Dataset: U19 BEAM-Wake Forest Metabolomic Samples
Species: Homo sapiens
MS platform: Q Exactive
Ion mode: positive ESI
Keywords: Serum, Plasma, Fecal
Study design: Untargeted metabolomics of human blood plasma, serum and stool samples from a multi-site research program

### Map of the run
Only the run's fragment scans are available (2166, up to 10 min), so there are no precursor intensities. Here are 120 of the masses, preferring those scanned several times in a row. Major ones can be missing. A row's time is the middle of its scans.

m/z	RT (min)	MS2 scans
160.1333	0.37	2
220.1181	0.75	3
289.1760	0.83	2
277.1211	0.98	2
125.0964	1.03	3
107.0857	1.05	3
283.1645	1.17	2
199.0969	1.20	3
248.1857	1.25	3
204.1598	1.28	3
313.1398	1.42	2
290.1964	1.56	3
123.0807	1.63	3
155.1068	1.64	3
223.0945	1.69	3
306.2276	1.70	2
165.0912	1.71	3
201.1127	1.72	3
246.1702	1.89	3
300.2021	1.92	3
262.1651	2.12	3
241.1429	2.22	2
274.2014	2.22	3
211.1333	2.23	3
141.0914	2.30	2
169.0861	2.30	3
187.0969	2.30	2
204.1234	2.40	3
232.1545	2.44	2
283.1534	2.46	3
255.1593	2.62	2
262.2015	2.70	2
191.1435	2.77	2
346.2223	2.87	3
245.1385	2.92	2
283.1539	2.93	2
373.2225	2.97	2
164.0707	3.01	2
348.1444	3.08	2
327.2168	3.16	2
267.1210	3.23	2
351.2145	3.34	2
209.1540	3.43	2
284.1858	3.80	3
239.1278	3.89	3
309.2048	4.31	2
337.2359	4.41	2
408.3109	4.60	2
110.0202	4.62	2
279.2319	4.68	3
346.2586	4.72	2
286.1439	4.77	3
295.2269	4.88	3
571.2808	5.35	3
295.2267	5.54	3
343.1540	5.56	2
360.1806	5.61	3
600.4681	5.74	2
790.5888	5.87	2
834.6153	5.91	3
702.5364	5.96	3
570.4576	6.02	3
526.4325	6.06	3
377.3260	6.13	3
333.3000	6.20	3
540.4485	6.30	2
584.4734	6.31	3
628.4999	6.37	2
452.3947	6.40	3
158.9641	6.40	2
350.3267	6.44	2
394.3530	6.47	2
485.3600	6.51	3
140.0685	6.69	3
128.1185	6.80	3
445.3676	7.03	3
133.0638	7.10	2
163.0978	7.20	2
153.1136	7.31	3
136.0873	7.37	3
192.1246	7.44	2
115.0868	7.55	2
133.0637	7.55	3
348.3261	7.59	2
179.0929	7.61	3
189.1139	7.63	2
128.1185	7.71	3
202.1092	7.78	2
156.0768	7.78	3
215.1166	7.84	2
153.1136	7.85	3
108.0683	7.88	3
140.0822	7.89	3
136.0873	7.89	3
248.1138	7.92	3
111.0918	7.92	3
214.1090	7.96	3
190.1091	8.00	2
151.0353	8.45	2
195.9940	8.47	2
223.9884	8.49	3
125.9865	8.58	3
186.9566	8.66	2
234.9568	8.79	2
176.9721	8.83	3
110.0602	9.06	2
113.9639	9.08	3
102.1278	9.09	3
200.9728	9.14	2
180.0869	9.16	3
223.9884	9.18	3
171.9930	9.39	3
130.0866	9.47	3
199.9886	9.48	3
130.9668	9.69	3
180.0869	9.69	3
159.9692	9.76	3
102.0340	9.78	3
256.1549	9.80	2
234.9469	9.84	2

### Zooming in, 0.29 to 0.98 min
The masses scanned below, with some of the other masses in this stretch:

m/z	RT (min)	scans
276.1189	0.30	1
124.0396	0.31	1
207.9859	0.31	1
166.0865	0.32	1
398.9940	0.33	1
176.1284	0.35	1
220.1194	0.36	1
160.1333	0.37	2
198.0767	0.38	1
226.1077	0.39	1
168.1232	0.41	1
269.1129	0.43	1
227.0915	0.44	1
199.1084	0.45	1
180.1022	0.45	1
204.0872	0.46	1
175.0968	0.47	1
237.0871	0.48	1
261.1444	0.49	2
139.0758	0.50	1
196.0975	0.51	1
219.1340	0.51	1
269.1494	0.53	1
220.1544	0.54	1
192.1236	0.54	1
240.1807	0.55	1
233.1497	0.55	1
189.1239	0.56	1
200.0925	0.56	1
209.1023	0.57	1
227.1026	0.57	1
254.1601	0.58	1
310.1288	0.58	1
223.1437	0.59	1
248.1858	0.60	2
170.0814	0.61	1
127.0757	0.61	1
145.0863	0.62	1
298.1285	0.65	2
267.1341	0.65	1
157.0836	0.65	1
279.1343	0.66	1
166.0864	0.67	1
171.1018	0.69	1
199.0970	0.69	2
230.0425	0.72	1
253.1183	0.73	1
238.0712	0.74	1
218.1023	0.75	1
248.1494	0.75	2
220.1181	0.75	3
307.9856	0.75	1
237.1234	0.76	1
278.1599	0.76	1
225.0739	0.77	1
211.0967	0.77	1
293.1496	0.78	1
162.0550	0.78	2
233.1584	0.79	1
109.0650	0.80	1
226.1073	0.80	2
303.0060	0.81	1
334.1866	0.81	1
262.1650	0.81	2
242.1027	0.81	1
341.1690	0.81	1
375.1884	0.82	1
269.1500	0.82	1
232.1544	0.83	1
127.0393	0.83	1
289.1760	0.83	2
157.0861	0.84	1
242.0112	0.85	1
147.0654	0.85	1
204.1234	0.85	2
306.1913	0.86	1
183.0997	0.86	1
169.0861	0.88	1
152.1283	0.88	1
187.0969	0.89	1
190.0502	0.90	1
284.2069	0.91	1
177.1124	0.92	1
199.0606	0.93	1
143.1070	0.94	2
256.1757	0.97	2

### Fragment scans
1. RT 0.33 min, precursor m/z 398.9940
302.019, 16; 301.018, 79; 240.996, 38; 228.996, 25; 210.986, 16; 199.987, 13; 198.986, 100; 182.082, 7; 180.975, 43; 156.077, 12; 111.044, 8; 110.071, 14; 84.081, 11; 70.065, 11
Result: Precursor loses H3PO4 to 301.018. Low-mass fragments fit 156.077 C6H10N3O2+, 111.044 C6H7O2+, 110.071 C5H8N3+, 84.081 C5H10N+, 70.065 C4H8N+.

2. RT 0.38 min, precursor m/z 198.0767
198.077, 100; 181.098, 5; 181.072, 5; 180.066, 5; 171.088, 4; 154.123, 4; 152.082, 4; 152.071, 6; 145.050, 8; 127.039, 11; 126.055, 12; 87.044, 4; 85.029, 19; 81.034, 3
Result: Precursor loses H2O to 180.066, CH2O2 to 152.071. Formula candidates: C9H12NO4+, score 0.80. The first would be C9H11NO4 as [M+H]+. If C9H12NO4+: assigned product ions: 180.066 C9H10NO3+, 152.071 C8H10NO2+, 145.050 C6H9O4+, 127.039 C6H7O3+, 126.055 C6H8NO2+, 87.044 C4H7O2+, 85.029 C4H5O2+, 81.034 C5H5O+.

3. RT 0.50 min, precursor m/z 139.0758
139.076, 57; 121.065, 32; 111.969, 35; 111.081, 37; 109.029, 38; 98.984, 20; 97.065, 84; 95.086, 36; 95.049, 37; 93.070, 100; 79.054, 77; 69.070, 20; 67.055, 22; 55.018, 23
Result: Ion formula C8H11O2+; adduct and structure open.
Peak assignments: 55.018 C3H3O+ loss of C5H8O | 67.055 C5H7+ loss of C3H4O2 | 69.070 C5H9+ loss of C3H2O2 | 79.054 C6H7+ loss of C2H4O2 | 93.070 C7H9+ loss of CH2O2 | 95.049 C6H7O+ loss of C2H4O | 95.086 C7H11+ loss of CO2 | 97.065 C6H9O+ loss of C2H2O | 109.029 C6H5O2+ loss of C2H6 | 111.081 C7H11O+ loss of CO | 121.065 C8H9O+ loss of H2O | 139.076 precursor

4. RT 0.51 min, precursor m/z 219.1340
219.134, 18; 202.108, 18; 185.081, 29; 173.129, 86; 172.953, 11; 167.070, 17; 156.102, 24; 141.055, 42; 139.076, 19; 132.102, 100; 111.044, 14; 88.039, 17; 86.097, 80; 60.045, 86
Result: Likely formula C9H18N2O4 ([M+H]+, ion C9H19N2O4+). Likely class: Carboxylic acids and derivatives.
Peak assignments: 60.045 C2H6NO+ loss of C7H13NO3 | 86.097 C5H12N+ loss of C4H7NO4 | 88.039 C3H6NO2+ loss of C6H13NO2 | 111.044 C6H7O2+ | 132.102 C6H14NO2+ loss of C3H5NO2 | 139.076 C8H11O2+ | 141.055 C7H9O3+ | 156.102 C8H14NO2+ loss of CH5NO2 | 173.129 C8H17N2O2+ loss of CH2O2 | 202.108 C9H16NO4+ loss of NH3 | 219.134 precursor
Structure candidates for C9H18N2O4 [M+H]+, most likely first: Ser-Ile, CCC(C)C(NC(=O)C(N)CO)C(=O)O (0.06) | Serylleucine, CC(C)CC(NC(=O)C(N)CO)C(=O)O (0.05) | something else (0.89)

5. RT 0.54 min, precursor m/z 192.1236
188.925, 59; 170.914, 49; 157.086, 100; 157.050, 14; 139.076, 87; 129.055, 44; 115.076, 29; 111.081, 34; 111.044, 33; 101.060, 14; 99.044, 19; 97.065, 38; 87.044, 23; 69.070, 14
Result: Likely formula C8H14O4 ([M+NH4]+, ion C8H18NO4+).
Peak assignments: 69.070 C5H9+ loss of C3H9NO4 | 87.044 C4H7O2+ loss of C4H11NO2 | 97.065 C6H9O+ | 99.044 C5H7O2+ | 101.060 C5H9O2+ loss of C3H9NO2 | 111.044 C6H7O2+ | 111.081 C7H11O+ | 115.076 C6H11O2+ loss of C2H7NO2 | 129.055 C6H9O3+ | 139.076 C8H11O2+ loss of 2 H2O + NH3 | 157.086 C8H13O3+ loss of H2O + NH3

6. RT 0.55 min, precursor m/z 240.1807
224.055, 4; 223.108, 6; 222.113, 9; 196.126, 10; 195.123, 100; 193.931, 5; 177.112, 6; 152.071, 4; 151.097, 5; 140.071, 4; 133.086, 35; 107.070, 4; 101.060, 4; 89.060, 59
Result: Likely formula C10H22O5 ([M+NH4]+, ion C10H26NO5+).
Peak assignments: 89.060 C4H9O2+ | 101.060 C5H9O2+ | 107.070 C4H11O3+ loss of C6H15NO2 | 151.097 C6H15O4+ loss of C4H11NO | 177.112 C8H17O4+ | 195.123 C8H19O5+ loss of C2H7N
Structure candidates for C10H22O5 [M+NH4]+, most likely first: 3,6,9,12-Tetraoxatetradecan-1-ol, CCOCCOCCOCCOCCO (0.43) | something else (0.57)

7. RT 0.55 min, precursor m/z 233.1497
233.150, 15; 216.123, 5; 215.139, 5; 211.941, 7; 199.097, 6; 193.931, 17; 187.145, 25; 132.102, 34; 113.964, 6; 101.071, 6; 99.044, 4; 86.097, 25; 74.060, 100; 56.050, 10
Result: Likely formula C10H20N2O4 ([M+H]+, ion C10H21N2O4+). Likely class: Carboxylic acids and derivatives.
Peak assignments: 56.050 C3H6N+ loss of C7H15NO4 | 74.060 C3H8NO+ loss of C7H13NO3 | 86.097 C5H12N+ loss of C5H9NO4 | 99.044 C5H7O2+ loss of C5H14N2O2 | 101.071 C4H9N2O+ loss of C6H12O3 | 132.102 C6H14NO2+ loss of C4H7NO2 | 187.145 C9H19N2O2+ loss of CH2O2 | 215.139 C10H19N2O3+ loss of H2O | 216.123 C10H18NO4+ loss of NH3 | 233.150 precursor
Structure candidates for C10H20N2O4 [M+H]+, most likely first: Thr-Ile, CCC(C)C(NC(=O)C(N)C(C)O)C(=O)O (0.07) | Threonylleucine, CC(C)CC(NC(=O)C(N)C(C)O)C(=O)O (0.06) | something else (0.87)

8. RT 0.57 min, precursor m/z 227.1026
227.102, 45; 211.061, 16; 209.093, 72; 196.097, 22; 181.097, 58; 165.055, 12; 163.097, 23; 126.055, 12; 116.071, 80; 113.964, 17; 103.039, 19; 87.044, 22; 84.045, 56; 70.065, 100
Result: Ion formula C10H15N2O4+; adduct and structure open. Likely class: Carboxylic acids and derivatives.
Peak assignments: 70.065 C4H8N+ loss of C6H7NO4 | 84.045 C4H6NO+ loss of C6H9NO3 | 87.044 C4H7O2+ loss of C6H8N2O2 | 103.039 C4H7O3+ loss of C6H8N2O | 116.071 C5H10NO2+ loss of C5H5NO2 | 126.055 C6H8NO2+ loss of C4H7NO2 | 165.055 C9H9O3+ loss of CH6N2O | 181.097 C9H13N2O2+ loss of CH2O2 | 209.093 C10H13N2O3+ loss of H2O | 227.102 precursor

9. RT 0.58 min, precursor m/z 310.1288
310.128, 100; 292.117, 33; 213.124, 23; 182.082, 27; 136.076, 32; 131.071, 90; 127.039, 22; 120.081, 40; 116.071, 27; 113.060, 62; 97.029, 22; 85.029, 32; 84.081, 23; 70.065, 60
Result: Best ion formula, uncertain: C15H20NO6+.
Peak assignments: 70.065 C4H8N+ | 84.081 C5H10N+ | 85.029 C4H5O2+ | 97.029 C5H5O2+ | 113.060 C6H9O2+ loss of C9H11NO4 | 116.071 C5H10NO2+ loss of C10H10O4 | 120.081 C8H10N+ loss of C7H10O6 | 127.039 C6H7O3+ loss of C9H13NO3 | 131.071 C6H11O3+ loss of C9H9NO3 | 136.076 C8H10NO+ loss of C7H10O5 | 182.082 C9H12NO3+ loss of C6H8O3 | 310.128 precursor

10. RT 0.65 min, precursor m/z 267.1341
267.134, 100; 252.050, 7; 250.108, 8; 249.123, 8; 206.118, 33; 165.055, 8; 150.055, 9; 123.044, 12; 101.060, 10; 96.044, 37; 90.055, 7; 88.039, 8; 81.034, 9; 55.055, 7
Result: Likely formula C13H18N2O4 ([M+H]+, ion C13H19N2O4+).
Peak assignments: 55.055 C4H7+ | 81.034 C5H5O+ loss of C8H14N2O3 | 88.039 C3H6NO2+ loss of C10H13NO2 | 90.055 C3H8NO2+ loss of C10H11NO2 | 96.044 C5H6NO+ loss of C8H13NO3 | 101.060 C5H9O2+ loss of C8H10N2O2 | 123.044 C7H7O2+ loss of C6H12N2O2 | 150.055 C8H8NO2+ loss of C5H11NO2 | 165.055 C9H9O3+ loss of C4H10N2O | 206.118 C12H16NO2+ loss of CH3NO2 | 249.123 C13H17N2O3+ loss of H2O | 250.108 C13H16NO4+ loss of NH3 | 267.134 precursor
Structure candidates for C13H18N2O4 [M+H]+, most likely first: 2-(4-aminobutanoylamino)-3-(4-hydroxyphenyl)propanoic acid, NCCCC(=O)NC(Cc1ccc(O)cc1)C(=O)O (0.33) | CC(CC(N)=O)NC(Cc1ccc(O)cc1)C(=O)O (0.11) | something else (0.56)

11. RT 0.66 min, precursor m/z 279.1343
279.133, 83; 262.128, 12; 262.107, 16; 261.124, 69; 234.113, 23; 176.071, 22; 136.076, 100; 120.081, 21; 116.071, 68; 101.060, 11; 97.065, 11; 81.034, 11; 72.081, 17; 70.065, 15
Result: Likely formula C14H18N2O4 ([M+H]+, ion C14H19N2O4+). Likely class: Carboxylic acids and derivatives.
Peak assignments: 70.065 C4H8N+ | 72.081 C4H10N+ | 81.034 C5H5O+ loss of C9H14N2O3 | 97.065 C6H9O+ loss of C8H10N2O3 | 101.060 C5H9O2+ loss of C9H10N2O2 | 116.071 C5H10NO2+ loss of C9H9NO2 | 120.081 C8H10N+ loss of C6H9NO4 | 136.076 C8H10NO+ loss of C6H9NO3 | 176.071 C10H10NO2+ loss of C4H9NO2 | 234.113 C13H16NO3+ loss of CH3NO | 261.124 C14H17N2O3+ loss of H2O | 262.107 C14H16NO4+ loss of NH3 | 279.133 precursor

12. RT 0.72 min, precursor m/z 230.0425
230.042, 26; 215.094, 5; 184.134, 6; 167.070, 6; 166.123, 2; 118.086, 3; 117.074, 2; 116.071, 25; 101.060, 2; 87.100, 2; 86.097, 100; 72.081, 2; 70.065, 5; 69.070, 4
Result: Best ion formula, uncertain: C10H9NNaO4+. This ion alone may not settle the call. Some main peaks are unassigned, so the spectrum may be mixed.

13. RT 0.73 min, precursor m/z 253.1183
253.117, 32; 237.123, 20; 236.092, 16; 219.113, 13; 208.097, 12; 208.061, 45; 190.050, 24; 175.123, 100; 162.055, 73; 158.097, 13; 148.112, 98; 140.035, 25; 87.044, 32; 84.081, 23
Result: Best ion formula, uncertain: C12H17N2O4+.
Peak assignments: 84.081 C5H10N+ loss of C7H7NO4 | 87.044 C4H7O2+ loss of C8H10N2O2 | 140.035 C6H6NO3+ loss of C6H11NO | 148.112 C10H14N+ loss of C2H3NO4 | 158.097 C11H12N+ loss of CH5NO4 | 162.055 C9H8NO2+ loss of C3H9NO2 | 175.123 C11H15N2+ loss of CH2O4 | 190.050 C10H8NO3+ | 208.061 C10H10NO4+ loss of C2H7N | 208.097 C11H14NO3+ loss of CH3NO | 236.092 C12H14NO4+ loss of NH3 | 253.117 precursor

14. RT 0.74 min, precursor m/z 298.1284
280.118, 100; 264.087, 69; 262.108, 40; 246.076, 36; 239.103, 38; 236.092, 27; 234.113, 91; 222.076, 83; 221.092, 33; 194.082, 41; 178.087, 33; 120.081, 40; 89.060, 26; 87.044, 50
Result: Likely formula C14H19NO6 ([M+H]+, ion C14H20NO6+).
Peak assignments: 87.044 C4H7O2+ | 89.060 C4H9O2+ | 120.081 C8H10N+ loss of C6H10O6 | 178.087 C10H12NO2+ loss of C4H8O4 | 194.082 C10H12NO3+ loss of C4H8O3 | 222.076 C11H12NO4+ loss of C3H8O2 | 234.113 C13H16NO3+ loss of CH2O2 + H2O | 236.092 C12H14NO4+ loss of C2H6O2 | 246.076 C13H12NO4+ | 262.108 C14H16NO4+ loss of 2 H2O | 264.087 C13H14NO5+ | 280.118 C14H18NO5+ loss of H2O

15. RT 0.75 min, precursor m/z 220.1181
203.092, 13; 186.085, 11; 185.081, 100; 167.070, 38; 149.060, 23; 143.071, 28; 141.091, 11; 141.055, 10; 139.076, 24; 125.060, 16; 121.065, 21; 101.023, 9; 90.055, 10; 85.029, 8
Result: Likely formula C9H14O5 ([M+NH4]+, ion C9H18NO5+).
Peak assignments: 85.029 C4H5O2+ loss of C5H13NO3 | 101.023 C4H5O3+ loss of C5H13NO2 | 121.065 C8H9O+ | 125.060 C7H9O2+ | 139.076 C8H11O2+ | 141.055 C7H9O3+ | 141.091 C8H13O2+ loss of CH5NO3 | 143.071 C7H11O3+ loss of C2H7NO2 | 149.060 C9H9O2+ | 167.070 C9H11O3+ loss of 2 H2O + NH3 | 185.081 C9H13O4+ loss of H2O + NH3 | 203.092 C9H15O5+ loss of NH3
Structure candidates for C9H14O5 [M+NH4]+, most likely first: 3-hydroxy-4-(6-oxooxan-2-yl)butanoic acid, O=C(O)CC(O)CC1CCCC(=O)O1 (0.04) | 4-oxononanedioic acid, O=C(O)CCCCC(=O)CCC(=O)O (0.04) | O=C(O)CCC1CCC(CC(=O)O)O1 (in silico) (0.03) | something else (0.89)

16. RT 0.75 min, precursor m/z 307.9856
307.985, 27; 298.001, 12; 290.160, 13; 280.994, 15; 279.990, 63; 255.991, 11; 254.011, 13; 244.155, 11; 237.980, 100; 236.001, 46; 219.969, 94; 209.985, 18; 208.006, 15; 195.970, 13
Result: Likely iron adduct ion: FeC11H10NO6+.

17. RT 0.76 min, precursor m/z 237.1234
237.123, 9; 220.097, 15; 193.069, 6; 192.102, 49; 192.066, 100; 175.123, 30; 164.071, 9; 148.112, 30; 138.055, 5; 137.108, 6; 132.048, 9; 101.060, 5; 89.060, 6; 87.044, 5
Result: Ion formula C12H17N2O3+; adduct and structure open.
Peak assignments: 87.044 C4H7O2+ loss of C8H10N2O | 101.060 C5H9O2+ loss of C7H8N2O | 137.108 C8H13N2+ loss of C4H4O3 | 138.055 C7H8NO2+ loss of C5H9NO | 148.112 C10H14N+ loss of C2H3NO3 | 164.071 C9H10NO2+ loss of C3H7NO | 175.123 C11H15N2+ loss of CH2O3 | 192.066 C10H10NO3+ loss of C2H7N | 192.102 C11H14NO2+ loss of CH3NO | 220.097 C12H14NO3+ loss of NH3 | 237.123 precursor

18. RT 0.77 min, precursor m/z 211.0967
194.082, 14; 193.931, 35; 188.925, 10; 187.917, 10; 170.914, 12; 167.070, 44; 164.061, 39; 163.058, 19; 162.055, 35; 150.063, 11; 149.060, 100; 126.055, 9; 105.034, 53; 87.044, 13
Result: Ion formula C11H15O4+; adduct and structure open.
Peak assignments: 87.044 C4H7O2+ loss of C7H8O2 | 105.034 C7H5O+ loss of C4H10O3 | 149.060 C9H9O2+ loss of C2H6O2 | 167.070 C9H11O3+ loss of C2H4O
Structure candidates for C11H14O4 [M+H]+, most likely first: 2-(2-Hydroxyethoxy)ethyl benzoate, O=C(OCCOCCO)c1ccccc1 (0.14) | something else (0.86)

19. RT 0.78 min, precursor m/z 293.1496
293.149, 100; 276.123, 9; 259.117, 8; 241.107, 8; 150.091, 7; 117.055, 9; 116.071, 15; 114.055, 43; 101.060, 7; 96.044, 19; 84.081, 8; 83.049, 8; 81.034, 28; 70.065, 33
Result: Likely formula C15H20N2O4 ([M+H]+, ion C15H21N2O4+).
Peak assignments: 70.065 C4H8N+ | 81.034 C5H5O+ | 83.049 C5H7O+ | 84.081 C5H10N+ | 96.044 C5H6NO+ loss of C10H15NO3 | 101.060 C5H9O2+ loss of C10H12N2O2 | 114.055 C5H8NO2+ loss of C10H13NO2 | 116.071 C5H10NO2+ loss of C10H11NO2 | 117.055 C5H9O3+ loss of C10H12N2O | 150.091 C9H12NO+ loss of C6H9NO3 | 276.123 C15H18NO4+ loss of NH3 | 293.149 precursor

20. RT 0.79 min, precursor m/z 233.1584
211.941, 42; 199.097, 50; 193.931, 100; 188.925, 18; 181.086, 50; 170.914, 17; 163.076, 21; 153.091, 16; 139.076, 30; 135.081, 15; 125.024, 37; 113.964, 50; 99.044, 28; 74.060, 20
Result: Not annotated.

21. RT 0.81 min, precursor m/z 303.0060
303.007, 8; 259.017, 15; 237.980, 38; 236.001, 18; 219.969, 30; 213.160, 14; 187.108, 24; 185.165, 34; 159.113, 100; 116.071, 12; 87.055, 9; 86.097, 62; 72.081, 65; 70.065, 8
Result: Precursor loses CO2 to 259.017. Low-mass fragments fit 87.055 C3H7N2O+, 86.097 C5H12N+, 72.081 C4H10N+, 70.065 C4H8N+.

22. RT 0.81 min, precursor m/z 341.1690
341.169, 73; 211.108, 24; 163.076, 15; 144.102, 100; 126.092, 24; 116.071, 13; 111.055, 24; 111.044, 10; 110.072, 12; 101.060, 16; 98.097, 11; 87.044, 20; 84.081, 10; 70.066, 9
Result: Low-mass fragments fit 144.102 C7H14NO2+, 126.092 C7H12NO+, 116.071 C5H10NO2+, 111.055 C5H7N2O+, 111.044 C6H7O2+, 110.072 C5H8N3+, 101.060 C5H9O2+, 98.097 C6H12N+, 87.044 C4H7O2+, 84.081 C5H10N+, 70.066 C4H8N+.

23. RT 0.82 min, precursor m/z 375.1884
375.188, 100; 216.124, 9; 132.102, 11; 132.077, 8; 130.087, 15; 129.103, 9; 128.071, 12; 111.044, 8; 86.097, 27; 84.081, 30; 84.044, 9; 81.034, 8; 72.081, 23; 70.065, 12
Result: Likely formula C15H26N4O7 ([M+H]+, ion C15H27N4O7+). This scan alone may not settle the call.
Peak assignments: 70.065 C4H8N+ | 72.081 C4H10N+ | 81.034 C5H5O+ | 84.044 C4H6NO+ | 84.081 C5H10N+ | 86.097 C5H12N+ | 111.044 C6H7O2+ | 128.071 C6H10NO2+ | 129.103 C6H13N2O+ | 130.087 C6H12NO2+ | 132.077 C4H10N3O2+ | 132.102 C6H14NO2+ | 216.124 C10H18NO4+ loss of C5H9N3O3 | 375.188 precursor

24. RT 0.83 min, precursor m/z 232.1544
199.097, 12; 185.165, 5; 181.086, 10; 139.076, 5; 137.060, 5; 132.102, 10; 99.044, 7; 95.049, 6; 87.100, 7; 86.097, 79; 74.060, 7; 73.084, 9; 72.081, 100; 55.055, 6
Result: Ion formula C11H22NO4+; adduct and structure open. Likely class: Carboxylic acids and derivatives.
Peak assignments: 55.055 C4H7+ loss of C7H15NO4 | 72.081 C4H10N+ loss of C7H12O4 | 74.060 C3H8NO+ loss of C8H14O3 | 86.097 C5H12N+ loss of C6H10O4 | 95.049 C6H7O+ | 99.044 C5H7O2+ loss of C6H15NO2 | 132.102 C6H14NO2+ loss of C5H8O2 | 137.060 C8H9O2+ | 139.076 C8H11O2+

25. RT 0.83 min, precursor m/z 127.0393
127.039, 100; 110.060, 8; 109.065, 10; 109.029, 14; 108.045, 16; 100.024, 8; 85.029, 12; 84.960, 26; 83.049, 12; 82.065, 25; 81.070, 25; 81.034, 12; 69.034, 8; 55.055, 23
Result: Best ion formula, uncertain: C6H7O3+. This scan alone may not settle the call.

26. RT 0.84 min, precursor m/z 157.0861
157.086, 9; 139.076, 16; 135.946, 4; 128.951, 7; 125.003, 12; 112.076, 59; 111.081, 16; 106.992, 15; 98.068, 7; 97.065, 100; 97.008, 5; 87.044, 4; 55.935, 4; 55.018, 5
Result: Likely formula C8H12O3 ([M+H]+, ion C8H13O3+).
Peak assignments: 55.018 C3H3O+ loss of C5H10O2 | 87.044 C4H7O2+ loss of C4H6O | 97.065 C6H9O+ loss of C2H4O2 | 111.081 C7H11O+ loss of CH2O2 | 139.076 C8H11O2+ loss of H2O | 157.086 precursor
Structure candidates for C8H12O3 [M+H]+, most likely first: 6-(2-oxopropyl)oxan-2-one, CC(=O)CC1CCCC(=O)O1 (0.13) | 5-butanoyloxolan-2-one, CCCC(=O)C1CCC(=O)O1 (0.08) | 3-(3-oxobutyl)oxolan-2-one, CC(=O)CCC1CCOC1=O (0.04) | something else (0.75)

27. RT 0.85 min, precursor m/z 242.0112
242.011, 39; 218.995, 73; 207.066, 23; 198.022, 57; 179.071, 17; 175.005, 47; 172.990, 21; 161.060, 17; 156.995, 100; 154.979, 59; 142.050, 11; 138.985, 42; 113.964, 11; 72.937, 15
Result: Likely iron adduct ion: FeC8H12NO4+.

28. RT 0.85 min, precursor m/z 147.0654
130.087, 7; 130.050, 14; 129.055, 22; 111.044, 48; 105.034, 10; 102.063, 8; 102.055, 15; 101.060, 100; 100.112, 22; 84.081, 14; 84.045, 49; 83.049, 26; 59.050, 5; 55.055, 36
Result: Precursor loses H2O to 129.055, 2 H2O to 111.044, CH2O2 to 101.060, CH2O2 + H2O to 83.049. Low-mass fragments fit 129.055 C6H9O3+, 102.055 C4H8NO2+, 101.060 C5H9O2+, 84.081 C5H10N+, 84.045 C4H6NO+, 83.049 C5H7O+, 59.050 C3H7O+, 55.055 C4H7+.

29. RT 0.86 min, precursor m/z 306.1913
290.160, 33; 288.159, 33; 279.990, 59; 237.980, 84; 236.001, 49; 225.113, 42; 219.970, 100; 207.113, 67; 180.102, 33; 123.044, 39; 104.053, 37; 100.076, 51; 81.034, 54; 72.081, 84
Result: Best ion formula, uncertain: C14H28NO6+.
Peak assignments: 72.081 C4H10N+ | 81.034 C5H5O+ | 100.076 C5H10NO+ | 123.044 C7H7O2+ | 225.113 C12H17O4+ | 290.160 C13H24NO6+ loss of CH4

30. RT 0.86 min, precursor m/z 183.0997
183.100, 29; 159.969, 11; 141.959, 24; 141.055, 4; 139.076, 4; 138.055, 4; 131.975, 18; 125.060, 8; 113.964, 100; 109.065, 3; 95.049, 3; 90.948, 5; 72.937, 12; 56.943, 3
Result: Likely inorganic or metal-containing ion.

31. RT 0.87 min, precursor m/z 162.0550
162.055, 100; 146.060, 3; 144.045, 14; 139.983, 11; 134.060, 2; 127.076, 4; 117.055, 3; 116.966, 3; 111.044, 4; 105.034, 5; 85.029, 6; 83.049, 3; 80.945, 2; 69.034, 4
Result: Precursor loses H2O to 144.045, CO to 134.060. Low-mass fragments fit 83.049 C5H7O+, 69.034 C4H5O+.

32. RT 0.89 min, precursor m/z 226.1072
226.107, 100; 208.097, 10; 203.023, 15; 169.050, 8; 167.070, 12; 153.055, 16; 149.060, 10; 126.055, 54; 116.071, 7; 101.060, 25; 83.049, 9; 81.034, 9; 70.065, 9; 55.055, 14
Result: Likely formula C11H15NO4 ([M+H]+, ion C11H16NO4+).
Peak assignments: 55.055 C4H7+ loss of C7H9NO4 | 70.065 C4H8N+ loss of C7H8O4 | 81.034 C5H5O+ loss of C6H11NO3 | 83.049 C5H7O+ loss of C6H9NO3 | 101.060 C5H9O2+ loss of C6H7NO2 | 116.071 C5H10NO2+ loss of C6H6O2 | 126.055 C6H8NO2+ loss of C5H8O2 | 149.060 C9H9O2+ loss of C2H7NO2 | 153.055 C8H9O3+ loss of C3H7NO | 167.070 C9H11O3+ loss of C2H5NO | 169.050 C8H9O4+ loss of C3H7N | 208.097 C11H14NO3+ loss of H2O | 226.107 precursor

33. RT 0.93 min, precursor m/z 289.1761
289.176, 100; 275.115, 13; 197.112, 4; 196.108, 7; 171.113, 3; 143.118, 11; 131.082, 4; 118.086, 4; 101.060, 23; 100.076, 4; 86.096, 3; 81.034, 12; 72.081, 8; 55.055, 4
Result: Likely formula C13H24N2O5 ([M+H]+, ion C13H25N2O5+).
Peak assignments: 55.055 C4H7+ | 72.081 C4H10N+ | 81.034 C5H5O+ | 86.096 C5H12N+ | 100.076 C5H10NO+ loss of C8H15NO4 | 101.060 C5H9O2+ loss of C8H16N2O3 | 118.086 C5H12NO2+ loss of C8H13NO3 | 131.082 C5H11N2O2+ loss of C8H14O3 | 143.118 C7H15N2O+ loss of C6H10O4 | 171.113 C8H15N2O2+ loss of C5H10O3 | 289.176 precursor

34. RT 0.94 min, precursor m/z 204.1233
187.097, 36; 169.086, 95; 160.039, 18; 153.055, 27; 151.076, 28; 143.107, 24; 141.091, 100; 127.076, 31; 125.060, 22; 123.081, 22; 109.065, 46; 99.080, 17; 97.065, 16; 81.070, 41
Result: Ion formula C9H18NO4+; adduct and structure open.
Peak assignments: 81.070 C6H9+ loss of C3H9NO4 | 97.065 C6H9O+ loss of C3H9NO3 | 99.080 C6H11O+ loss of C3H7NO3 | 109.065 C7H9O+ | 123.081 C8H11O+ | 125.060 C7H9O2+ | 127.076 C7H11O2+ loss of C2H7NO2 | 141.091 C8H13O2+ loss of CH5NO2 | 143.107 C8H15O2+ loss of CH3NO2 | 151.076 C9H11O2+ loss of 2 H2O + NH3 | 169.086 C9H13O3+ loss of H2O + NH3 | 187.097 C9H15O4+ loss of NH3

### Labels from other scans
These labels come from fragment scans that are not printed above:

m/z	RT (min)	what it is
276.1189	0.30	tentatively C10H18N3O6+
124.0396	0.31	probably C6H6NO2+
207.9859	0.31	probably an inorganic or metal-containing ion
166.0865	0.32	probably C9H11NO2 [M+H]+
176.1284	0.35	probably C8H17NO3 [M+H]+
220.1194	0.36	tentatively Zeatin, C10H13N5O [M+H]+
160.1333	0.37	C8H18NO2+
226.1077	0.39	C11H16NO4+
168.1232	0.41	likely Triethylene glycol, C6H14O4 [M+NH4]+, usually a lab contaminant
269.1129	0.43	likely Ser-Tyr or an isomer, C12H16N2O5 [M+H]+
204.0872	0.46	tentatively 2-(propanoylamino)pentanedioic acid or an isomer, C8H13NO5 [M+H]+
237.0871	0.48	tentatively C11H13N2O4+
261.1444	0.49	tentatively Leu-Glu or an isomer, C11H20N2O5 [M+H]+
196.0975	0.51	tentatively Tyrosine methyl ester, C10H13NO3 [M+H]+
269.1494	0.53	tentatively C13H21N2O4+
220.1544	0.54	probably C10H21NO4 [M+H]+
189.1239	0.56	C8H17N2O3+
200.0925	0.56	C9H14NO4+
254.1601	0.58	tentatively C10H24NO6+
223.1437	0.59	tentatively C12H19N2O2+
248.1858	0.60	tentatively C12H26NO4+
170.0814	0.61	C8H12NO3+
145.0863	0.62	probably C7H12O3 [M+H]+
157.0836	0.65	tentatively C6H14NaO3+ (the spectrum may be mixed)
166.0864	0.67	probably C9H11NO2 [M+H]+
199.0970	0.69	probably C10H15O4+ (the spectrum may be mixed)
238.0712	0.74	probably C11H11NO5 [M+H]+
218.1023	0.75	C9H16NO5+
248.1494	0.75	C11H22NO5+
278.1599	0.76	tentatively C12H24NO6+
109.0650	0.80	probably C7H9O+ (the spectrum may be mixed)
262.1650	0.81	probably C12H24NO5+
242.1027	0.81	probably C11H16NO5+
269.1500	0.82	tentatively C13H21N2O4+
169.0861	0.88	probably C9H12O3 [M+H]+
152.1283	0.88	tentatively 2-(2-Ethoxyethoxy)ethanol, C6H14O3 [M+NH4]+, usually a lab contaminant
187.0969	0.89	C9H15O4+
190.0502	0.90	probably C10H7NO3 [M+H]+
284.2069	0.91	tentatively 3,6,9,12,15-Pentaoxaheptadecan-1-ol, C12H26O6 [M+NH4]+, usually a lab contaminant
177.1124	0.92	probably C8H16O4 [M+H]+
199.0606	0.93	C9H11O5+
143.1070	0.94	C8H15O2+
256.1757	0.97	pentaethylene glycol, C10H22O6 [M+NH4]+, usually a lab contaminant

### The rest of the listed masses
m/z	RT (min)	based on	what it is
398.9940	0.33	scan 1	unknown
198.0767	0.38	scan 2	unknown
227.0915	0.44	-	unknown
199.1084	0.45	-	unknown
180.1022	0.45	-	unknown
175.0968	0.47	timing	probably [M+H]+ of the molecule that gives 192.1236 (C8H14O4)
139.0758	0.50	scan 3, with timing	probably [M+H-2H2O]+ of the molecule that gives 192.1236 (C8H14O4)
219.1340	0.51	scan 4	probably C9H18N2O4 [M+H]+
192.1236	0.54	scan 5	probably C8H14O4 [M+NH4]+
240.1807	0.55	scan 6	probably C10H22O5 [M+NH4]+
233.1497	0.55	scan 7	probably C10H20N2O4 [M+H]+
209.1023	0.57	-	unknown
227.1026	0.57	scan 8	C10H15N2O4+
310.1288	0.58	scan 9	tentatively C15H20NO6+
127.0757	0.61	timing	probably [M+H-H2O]+ of the molecule that gives 145.0863 (C7H12O3)
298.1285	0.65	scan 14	probably C14H19NO6 [M+H]+
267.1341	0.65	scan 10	probably C13H18N2O4 [M+H]+
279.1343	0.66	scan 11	probably C14H18N2O4 [M+H]+
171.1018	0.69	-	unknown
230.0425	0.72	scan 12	tentatively C10H9NNaO4+ (the spectrum may be mixed)
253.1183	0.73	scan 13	tentatively C12H17N2O4+
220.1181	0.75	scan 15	probably C9H14O5 [M+NH4]+
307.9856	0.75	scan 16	probably an iron adduct ion
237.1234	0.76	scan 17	C12H17N2O3+
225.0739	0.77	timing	probably [M+Na]+ of the molecule that gives 220.1181 (C9H14O5)
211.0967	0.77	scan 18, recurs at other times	C11H15O4+ (perhaps background, or a peak's tail)
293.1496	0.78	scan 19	probably C15H20N2O4 [M+H]+
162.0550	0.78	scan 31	unknown
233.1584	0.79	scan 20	unknown
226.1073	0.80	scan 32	probably C11H15NO4 [M+H]+
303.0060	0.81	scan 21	unknown
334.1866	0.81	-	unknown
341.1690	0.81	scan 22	unknown
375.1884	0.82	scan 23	probably C15H26N4O7 [M+H]+
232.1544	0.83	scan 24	C11H22NO4+
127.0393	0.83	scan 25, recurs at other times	tentatively C6H7O3+ (perhaps background, or a peak's tail)
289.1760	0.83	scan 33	probably C13H24N2O5 [M+H]+
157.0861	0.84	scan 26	probably C8H12O3 [M+H]+
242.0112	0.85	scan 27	probably an iron adduct ion
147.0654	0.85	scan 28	unknown
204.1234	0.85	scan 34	C9H18NO4+
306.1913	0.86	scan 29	tentatively C14H28NO6+
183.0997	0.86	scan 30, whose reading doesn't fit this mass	unknown

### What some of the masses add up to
- At 0.54 min, 3 masses probably come from one molecule, C8H14O4: 192.1236 [M+NH4]+, 175.0968 [M+H]+ and 139.0758 [M+H-2H2O]+.
- At 0.62 min, 2 masses probably come from one molecule, C7H12O3: 145.0863 [M+H]+ and 127.0757 [M+H-H2O]+.
- At 0.75 min, 2 masses probably come from one molecule, C9H14O5: 220.1181 [M+NH4]+ and 225.0739 [M+Na]+.